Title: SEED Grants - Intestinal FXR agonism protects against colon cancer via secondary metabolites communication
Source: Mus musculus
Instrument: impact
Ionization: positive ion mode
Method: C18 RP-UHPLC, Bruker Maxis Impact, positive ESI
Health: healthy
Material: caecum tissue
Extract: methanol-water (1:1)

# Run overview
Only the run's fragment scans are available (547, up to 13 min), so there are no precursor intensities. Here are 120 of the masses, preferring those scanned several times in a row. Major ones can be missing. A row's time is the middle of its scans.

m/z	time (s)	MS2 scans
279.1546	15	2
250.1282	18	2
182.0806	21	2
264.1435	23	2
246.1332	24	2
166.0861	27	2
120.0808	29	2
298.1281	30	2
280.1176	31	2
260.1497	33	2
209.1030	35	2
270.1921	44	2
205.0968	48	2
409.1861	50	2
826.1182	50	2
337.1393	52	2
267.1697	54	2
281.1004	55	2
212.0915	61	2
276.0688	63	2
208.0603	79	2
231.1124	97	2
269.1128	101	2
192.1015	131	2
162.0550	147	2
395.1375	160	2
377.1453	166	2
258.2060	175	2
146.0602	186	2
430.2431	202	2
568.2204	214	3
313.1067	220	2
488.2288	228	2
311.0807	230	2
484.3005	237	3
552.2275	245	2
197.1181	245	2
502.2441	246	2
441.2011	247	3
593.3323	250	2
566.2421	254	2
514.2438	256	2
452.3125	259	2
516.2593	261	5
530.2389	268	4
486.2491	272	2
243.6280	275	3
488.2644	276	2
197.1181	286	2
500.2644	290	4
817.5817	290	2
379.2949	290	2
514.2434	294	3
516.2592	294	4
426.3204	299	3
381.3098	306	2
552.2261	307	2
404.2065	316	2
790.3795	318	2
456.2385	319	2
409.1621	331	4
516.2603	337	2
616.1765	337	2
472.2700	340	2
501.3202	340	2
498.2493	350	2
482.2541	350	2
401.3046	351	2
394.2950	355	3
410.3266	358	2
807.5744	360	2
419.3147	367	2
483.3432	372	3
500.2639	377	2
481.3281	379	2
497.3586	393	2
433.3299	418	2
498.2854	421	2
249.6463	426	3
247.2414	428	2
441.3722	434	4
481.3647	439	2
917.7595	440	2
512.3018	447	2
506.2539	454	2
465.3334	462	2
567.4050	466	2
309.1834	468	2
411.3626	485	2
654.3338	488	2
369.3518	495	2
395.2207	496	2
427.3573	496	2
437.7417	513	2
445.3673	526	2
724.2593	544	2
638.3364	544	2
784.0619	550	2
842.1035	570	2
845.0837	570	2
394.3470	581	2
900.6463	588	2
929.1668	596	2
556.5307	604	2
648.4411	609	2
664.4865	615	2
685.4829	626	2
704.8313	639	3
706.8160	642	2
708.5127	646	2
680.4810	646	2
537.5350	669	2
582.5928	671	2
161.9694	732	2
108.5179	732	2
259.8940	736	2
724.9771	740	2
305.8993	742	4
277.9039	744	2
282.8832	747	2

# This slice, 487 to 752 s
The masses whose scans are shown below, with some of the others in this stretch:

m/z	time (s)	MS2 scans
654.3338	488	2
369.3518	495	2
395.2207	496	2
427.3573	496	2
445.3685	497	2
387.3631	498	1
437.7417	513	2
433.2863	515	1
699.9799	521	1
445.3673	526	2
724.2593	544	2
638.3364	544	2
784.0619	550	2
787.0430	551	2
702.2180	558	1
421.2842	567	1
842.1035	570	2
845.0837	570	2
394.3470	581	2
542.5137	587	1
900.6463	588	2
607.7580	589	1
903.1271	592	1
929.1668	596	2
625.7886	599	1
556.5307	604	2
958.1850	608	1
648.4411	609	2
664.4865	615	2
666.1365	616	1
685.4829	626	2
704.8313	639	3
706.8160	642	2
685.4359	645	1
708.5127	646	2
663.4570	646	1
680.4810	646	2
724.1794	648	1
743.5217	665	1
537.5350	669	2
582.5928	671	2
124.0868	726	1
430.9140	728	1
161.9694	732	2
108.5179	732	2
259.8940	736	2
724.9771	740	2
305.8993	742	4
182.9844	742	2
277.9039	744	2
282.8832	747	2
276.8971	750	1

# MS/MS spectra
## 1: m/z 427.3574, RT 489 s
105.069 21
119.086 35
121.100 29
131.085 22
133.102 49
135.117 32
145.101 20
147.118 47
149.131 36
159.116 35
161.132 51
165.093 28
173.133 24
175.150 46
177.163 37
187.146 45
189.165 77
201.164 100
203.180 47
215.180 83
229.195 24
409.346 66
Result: The ion is C29H47O2+. Confidence 1.00.
Peak formulas, by exact mass: 105.069 C8H9+; 119.086 C9H11+; 131.085 C10H11+; 133.102 C10H13+; 135.117 C10H15+; 145.101 C11H13+; 147.118 C11H15+; 159.116 C12H15+; 161.132 C12H17+; 173.133 C13H17+; 201.164 C15H21+; 215.180 C16H23+; 229.195 C17H25+; 409.346 C29H45O+

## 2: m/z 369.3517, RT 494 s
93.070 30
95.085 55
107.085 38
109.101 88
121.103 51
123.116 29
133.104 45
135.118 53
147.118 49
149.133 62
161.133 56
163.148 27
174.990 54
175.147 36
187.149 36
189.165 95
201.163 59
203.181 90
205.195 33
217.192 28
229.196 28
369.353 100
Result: The ion is C27H45+. This scan alone may not settle the call.

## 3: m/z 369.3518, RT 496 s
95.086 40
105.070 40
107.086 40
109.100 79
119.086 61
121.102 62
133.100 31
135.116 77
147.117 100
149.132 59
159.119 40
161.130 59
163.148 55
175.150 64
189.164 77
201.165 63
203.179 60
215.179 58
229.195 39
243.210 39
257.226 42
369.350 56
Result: The ion is C27H45+. Confidence 0.95. Class: Steroids and steroid derivatives.
Peak formulas, by exact mass: 95.086 C7H11+; 105.070 C8H9+; 107.086 C8H11+; 109.100 C8H13+; 119.086 C9H11+; 121.102 C9H13+; 133.100 C10H13+; 135.116 C10H15+; 147.117 C11H15+; 149.132 C11H17+; 163.148 C12H19+; 189.164 C14H21+; 203.179 C15H23+; 215.179 C16H23+; 229.195 C17H25+; 243.210 C18H27+; 257.226 C19H29+; 369.350 precursor

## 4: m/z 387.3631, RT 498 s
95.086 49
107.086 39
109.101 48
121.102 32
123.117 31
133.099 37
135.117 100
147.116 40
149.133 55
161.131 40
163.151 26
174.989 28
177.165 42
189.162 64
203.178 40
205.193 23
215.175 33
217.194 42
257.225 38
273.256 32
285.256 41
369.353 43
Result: The ion is C27H47O+.

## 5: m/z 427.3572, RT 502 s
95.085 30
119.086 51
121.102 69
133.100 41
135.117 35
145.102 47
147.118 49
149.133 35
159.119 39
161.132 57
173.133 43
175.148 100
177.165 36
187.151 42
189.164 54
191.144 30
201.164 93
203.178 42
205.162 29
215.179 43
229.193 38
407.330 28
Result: The ion is C29H47O2+. Confidence 1.00.
Peak formulas, by exact mass: 95.085 C7H11+; 119.086 C9H11+; 133.100 C10H13+; 135.117 C10H15+; 145.102 C11H13+; 149.133 C11H17+; 161.132 C12H17+; 173.133 C13H17+; 175.148 C13H19+; 189.164 C14H21+; 201.164 C15H21+; 215.179 C16H23+

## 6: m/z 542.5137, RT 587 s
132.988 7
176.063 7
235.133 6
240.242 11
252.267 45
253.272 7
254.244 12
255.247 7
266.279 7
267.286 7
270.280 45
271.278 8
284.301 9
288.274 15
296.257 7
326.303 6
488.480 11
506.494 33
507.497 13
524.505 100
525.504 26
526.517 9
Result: Likely formula C33H67NO4 ([M+H]+, ion C33H68NO4+). Confidence 0.93. Class: Sphingolipids. This scan alone may not settle the call.
Peak formulas, by exact mass: 252.267 C17H34N+; 270.280 C17H36NO+; 488.480 C33H62NO+; 506.494 C33H64NO2+; 524.505 C33H66NO3+

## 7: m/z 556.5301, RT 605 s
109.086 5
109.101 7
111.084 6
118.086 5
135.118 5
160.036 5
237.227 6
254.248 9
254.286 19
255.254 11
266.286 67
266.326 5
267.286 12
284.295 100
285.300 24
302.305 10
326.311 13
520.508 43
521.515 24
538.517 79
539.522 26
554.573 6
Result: Likely formula C34H69NO4 ([M+H]+, ion C34H70NO4+). This scan alone may not settle the call. Confidence 0.84.
Peak formulas, by exact mass: 109.101 C8H13+; 118.086 C5H12NO2+; 135.118 C10H15+; 254.248 C16H32NO+; 284.295 C18H38NO+; 302.305 C18H40NO2+; 520.508 C34H66NO2+; 538.517 C34H68NO3+

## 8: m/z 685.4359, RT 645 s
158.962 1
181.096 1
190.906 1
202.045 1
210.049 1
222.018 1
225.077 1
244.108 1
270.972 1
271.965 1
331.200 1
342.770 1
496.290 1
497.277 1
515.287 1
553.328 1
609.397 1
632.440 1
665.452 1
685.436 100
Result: Ion formula probably C42H63NaO4P+. This scan alone may not settle the call.

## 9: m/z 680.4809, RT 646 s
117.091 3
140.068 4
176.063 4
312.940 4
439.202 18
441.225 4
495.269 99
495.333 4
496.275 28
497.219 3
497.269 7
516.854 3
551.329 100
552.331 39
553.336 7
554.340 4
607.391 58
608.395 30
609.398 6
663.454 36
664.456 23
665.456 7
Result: Likely Tris(2,4-di-tert-butylphenyl)phosphate, CC(C)(C)c1ccc(OP(=O)(Oc2ccc(C(C)(C)C)cc2C(C)(C)C)Oc2ccc(C(C)(C)C)cc2C(C)(C)C)c(C(C)(C)C)c1 (C42H63O4P, [M+NH4]+).

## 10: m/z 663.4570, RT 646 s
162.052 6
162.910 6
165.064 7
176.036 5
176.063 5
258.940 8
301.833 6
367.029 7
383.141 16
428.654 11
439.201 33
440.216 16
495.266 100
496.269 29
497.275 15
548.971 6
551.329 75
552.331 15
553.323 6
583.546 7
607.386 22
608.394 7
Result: Elutes with scan 9, and the two masses fit one molecule, C42H63O4P, as [M+NH4]+ there and [M+H]+ here. Likely Tris(2,4-di-tert-butylphenyl)phosphate, CC(C)(C)c1ccc(OP(=O)(Oc2ccc(C(C)(C)C)cc2C(C)(C)C)Oc2ccc(C(C)(C)C)cc2C(C)(C)C)c(C(C)(C)C)c1 (C42H63O4P, [M+H]+). Confidence 0.81. Class: Organic phosphoric acids and derivatives.
Candidates for C42H63O4P [M+H]+, with the chance of each: Tris(2,4-di-tert-butylphenyl)phosphate, CC(C)(C)c1ccc(OP(=O)(Oc2ccc(C(C)(C)C)cc2C(C)(C)C)Oc2ccc(C(C)(C)C)cc2C(C)(C)C)c(C(C)(C)C)c1: 0.81; none of these: 0.19
Peak formulas, by exact mass: 383.141 C22H24O4P+; 439.201 C26H32O4P+; 495.266 C30H40O4P+; 551.329 C34H48O4P+

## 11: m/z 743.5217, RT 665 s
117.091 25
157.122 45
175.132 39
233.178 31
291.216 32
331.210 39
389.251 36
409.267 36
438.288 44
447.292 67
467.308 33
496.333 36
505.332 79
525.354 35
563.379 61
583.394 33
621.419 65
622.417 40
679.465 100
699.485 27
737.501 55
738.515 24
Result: Low-mass fragments fit 157.122 C9H17O2+, 117.091 C6H13O2+.

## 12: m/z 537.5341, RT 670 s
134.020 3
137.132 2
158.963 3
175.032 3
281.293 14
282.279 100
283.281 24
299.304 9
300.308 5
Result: Likely formula C34H68N2O2 ([M+H]+, ion C34H69N2O2+). This scan alone may not settle the call. Confidence 0.93.
Candidates for C34H68N2O2 [M+H]+, with the chance of each: N-[2-(hexadecanoylamino)ethyl]hexadecanamide, CCCCCCCCCCCCCCCC(=O)NCCNC(=O)CCCCCCCCCCCCCCC: 0.45; none of these: 0.55
Peak formulas, by exact mass: 282.279 C18H36NO+

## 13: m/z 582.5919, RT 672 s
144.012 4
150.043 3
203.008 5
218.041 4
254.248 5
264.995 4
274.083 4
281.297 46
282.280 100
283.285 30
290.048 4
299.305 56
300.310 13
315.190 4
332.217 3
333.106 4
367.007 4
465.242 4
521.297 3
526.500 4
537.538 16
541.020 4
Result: Tentatively N-[2-(hexadecanoylamino)ethyl]octadecanamide, CCCCCCCCCCCCCCCCCC(=O)NCCNC(=O)CCCCCCCCCCCCCCC or a related isomer (C36H72N2O2, [M+NH4]+). This scan alone may not settle the call. Confidence 0.67.
Peak formulas, by exact mass: 254.248 C16H32NO+; 282.280 C18H36NO+; 299.305 C18H39N2O+

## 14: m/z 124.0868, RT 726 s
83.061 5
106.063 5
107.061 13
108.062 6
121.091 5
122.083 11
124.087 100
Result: The ion is C6H10N3+. This scan alone may not settle the call.

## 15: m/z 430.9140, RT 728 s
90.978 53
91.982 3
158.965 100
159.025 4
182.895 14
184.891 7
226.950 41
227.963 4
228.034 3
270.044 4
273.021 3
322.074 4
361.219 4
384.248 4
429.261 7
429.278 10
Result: Likely salt cluster ion. Confidence 0.84.

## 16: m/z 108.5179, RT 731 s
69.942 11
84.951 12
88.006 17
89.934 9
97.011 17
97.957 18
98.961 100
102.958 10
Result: Likely inorganic or metal-containing ion. Confidence 0.80.

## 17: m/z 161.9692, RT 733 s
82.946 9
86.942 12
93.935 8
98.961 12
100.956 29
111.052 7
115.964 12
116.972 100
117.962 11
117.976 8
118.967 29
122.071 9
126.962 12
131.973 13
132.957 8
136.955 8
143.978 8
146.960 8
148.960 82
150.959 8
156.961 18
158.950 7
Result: Likely inorganic or metal-containing ion. Confidence 0.65.

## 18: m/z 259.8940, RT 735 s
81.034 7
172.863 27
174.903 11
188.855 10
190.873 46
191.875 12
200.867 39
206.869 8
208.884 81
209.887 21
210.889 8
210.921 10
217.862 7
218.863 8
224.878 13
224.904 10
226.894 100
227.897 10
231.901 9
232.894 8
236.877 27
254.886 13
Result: Likely inorganic or metal-containing ion. Confidence 0.80.

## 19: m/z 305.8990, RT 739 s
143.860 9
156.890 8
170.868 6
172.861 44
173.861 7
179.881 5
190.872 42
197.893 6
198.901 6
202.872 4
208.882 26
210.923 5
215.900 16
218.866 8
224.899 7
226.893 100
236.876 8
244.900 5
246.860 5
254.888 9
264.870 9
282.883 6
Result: Likely inorganic or metal-containing ion. Confidence 0.80.

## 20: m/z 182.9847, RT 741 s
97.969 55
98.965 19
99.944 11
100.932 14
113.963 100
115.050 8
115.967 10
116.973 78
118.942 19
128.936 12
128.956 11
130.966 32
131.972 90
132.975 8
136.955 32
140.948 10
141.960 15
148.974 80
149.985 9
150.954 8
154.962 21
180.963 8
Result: Likely inorganic or metal-containing ion. Confidence 0.80.

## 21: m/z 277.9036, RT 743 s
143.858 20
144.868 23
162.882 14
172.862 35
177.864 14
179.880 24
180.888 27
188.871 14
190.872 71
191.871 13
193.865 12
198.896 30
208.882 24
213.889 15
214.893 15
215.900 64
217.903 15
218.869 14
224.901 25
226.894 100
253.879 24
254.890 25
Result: Likely inorganic or metal-containing ion. Confidence 0.80.

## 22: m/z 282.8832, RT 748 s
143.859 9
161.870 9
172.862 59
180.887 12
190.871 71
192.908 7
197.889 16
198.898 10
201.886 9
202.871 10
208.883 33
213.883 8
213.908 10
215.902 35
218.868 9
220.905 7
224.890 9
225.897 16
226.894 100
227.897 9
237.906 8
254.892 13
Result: Likely inorganic or metal-containing ion. Confidence 0.80.

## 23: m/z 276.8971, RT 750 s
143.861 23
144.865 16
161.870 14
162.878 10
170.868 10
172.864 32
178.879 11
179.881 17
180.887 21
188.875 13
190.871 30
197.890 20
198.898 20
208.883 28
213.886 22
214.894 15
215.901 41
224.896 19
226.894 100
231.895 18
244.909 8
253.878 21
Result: Likely inorganic or metal-containing ion. Confidence 0.80.

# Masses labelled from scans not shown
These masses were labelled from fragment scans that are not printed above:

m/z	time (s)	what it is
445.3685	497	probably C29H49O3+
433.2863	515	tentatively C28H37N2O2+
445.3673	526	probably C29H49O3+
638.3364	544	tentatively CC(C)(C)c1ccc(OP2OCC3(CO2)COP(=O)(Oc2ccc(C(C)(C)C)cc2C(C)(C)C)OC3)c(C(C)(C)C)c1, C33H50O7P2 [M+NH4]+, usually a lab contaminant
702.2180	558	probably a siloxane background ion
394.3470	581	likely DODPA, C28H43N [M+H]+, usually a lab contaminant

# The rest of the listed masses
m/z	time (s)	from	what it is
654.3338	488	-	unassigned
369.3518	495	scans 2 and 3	probably C27H45+
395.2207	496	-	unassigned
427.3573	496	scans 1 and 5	C29H47O2+
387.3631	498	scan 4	probably C27H47O+
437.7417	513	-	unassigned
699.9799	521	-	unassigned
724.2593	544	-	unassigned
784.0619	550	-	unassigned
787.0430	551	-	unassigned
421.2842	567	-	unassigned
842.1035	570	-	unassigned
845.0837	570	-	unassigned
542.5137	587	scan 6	probably C33H67NO4 [M+H]+
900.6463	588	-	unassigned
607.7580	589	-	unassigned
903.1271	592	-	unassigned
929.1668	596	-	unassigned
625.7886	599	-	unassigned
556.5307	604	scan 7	probably C34H69NO4 [M+H]+
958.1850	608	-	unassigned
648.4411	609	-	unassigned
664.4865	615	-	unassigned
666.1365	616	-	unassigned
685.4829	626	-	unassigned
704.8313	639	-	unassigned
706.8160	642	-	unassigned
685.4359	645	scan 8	tentatively C42H63NaO4P+
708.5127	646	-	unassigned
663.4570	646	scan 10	likely Tris(2,4-di-tert-butylphenyl)phosphate, C42H63O4P [M+H]+, usually a lab contaminant
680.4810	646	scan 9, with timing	probably [M+NH4]+ of the molecule that gives 663.4570 (likely Tris(2,4-di-tert-butylphenyl)phosphate), usually a lab contaminant
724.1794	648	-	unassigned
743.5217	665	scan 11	unassigned
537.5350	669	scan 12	probably C34H68N2O2 [M+H]+
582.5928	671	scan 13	tentatively N-[2-(hexadecanoylamino)ethyl]octadecanamide or an isomer, C36H72N2O2 [M+NH4]+, usually a lab contaminant
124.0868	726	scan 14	probably C6H10N3+
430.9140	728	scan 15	probably a salt cluster ion
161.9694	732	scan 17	probably an inorganic or metal-containing ion
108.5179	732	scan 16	probably an inorganic or metal-containing ion
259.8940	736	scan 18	probably an inorganic or metal-containing ion
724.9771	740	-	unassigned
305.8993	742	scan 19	probably an inorganic or metal-containing ion
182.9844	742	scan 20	probably an inorganic or metal-containing ion
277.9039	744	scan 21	probably an inorganic or metal-containing ion
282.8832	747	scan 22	probably an inorganic or metal-containing ion
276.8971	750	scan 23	probably an inorganic or metal-containing ion

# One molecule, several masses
- At 646 s, 2 masses probably come from one molecule, likely Tris(2,4-di-tert-butylphenyl)phosphate (C42H63O4P), usually a lab contaminant: 663.4570 [M+H]+ and 680.4810 [M+NH4]+.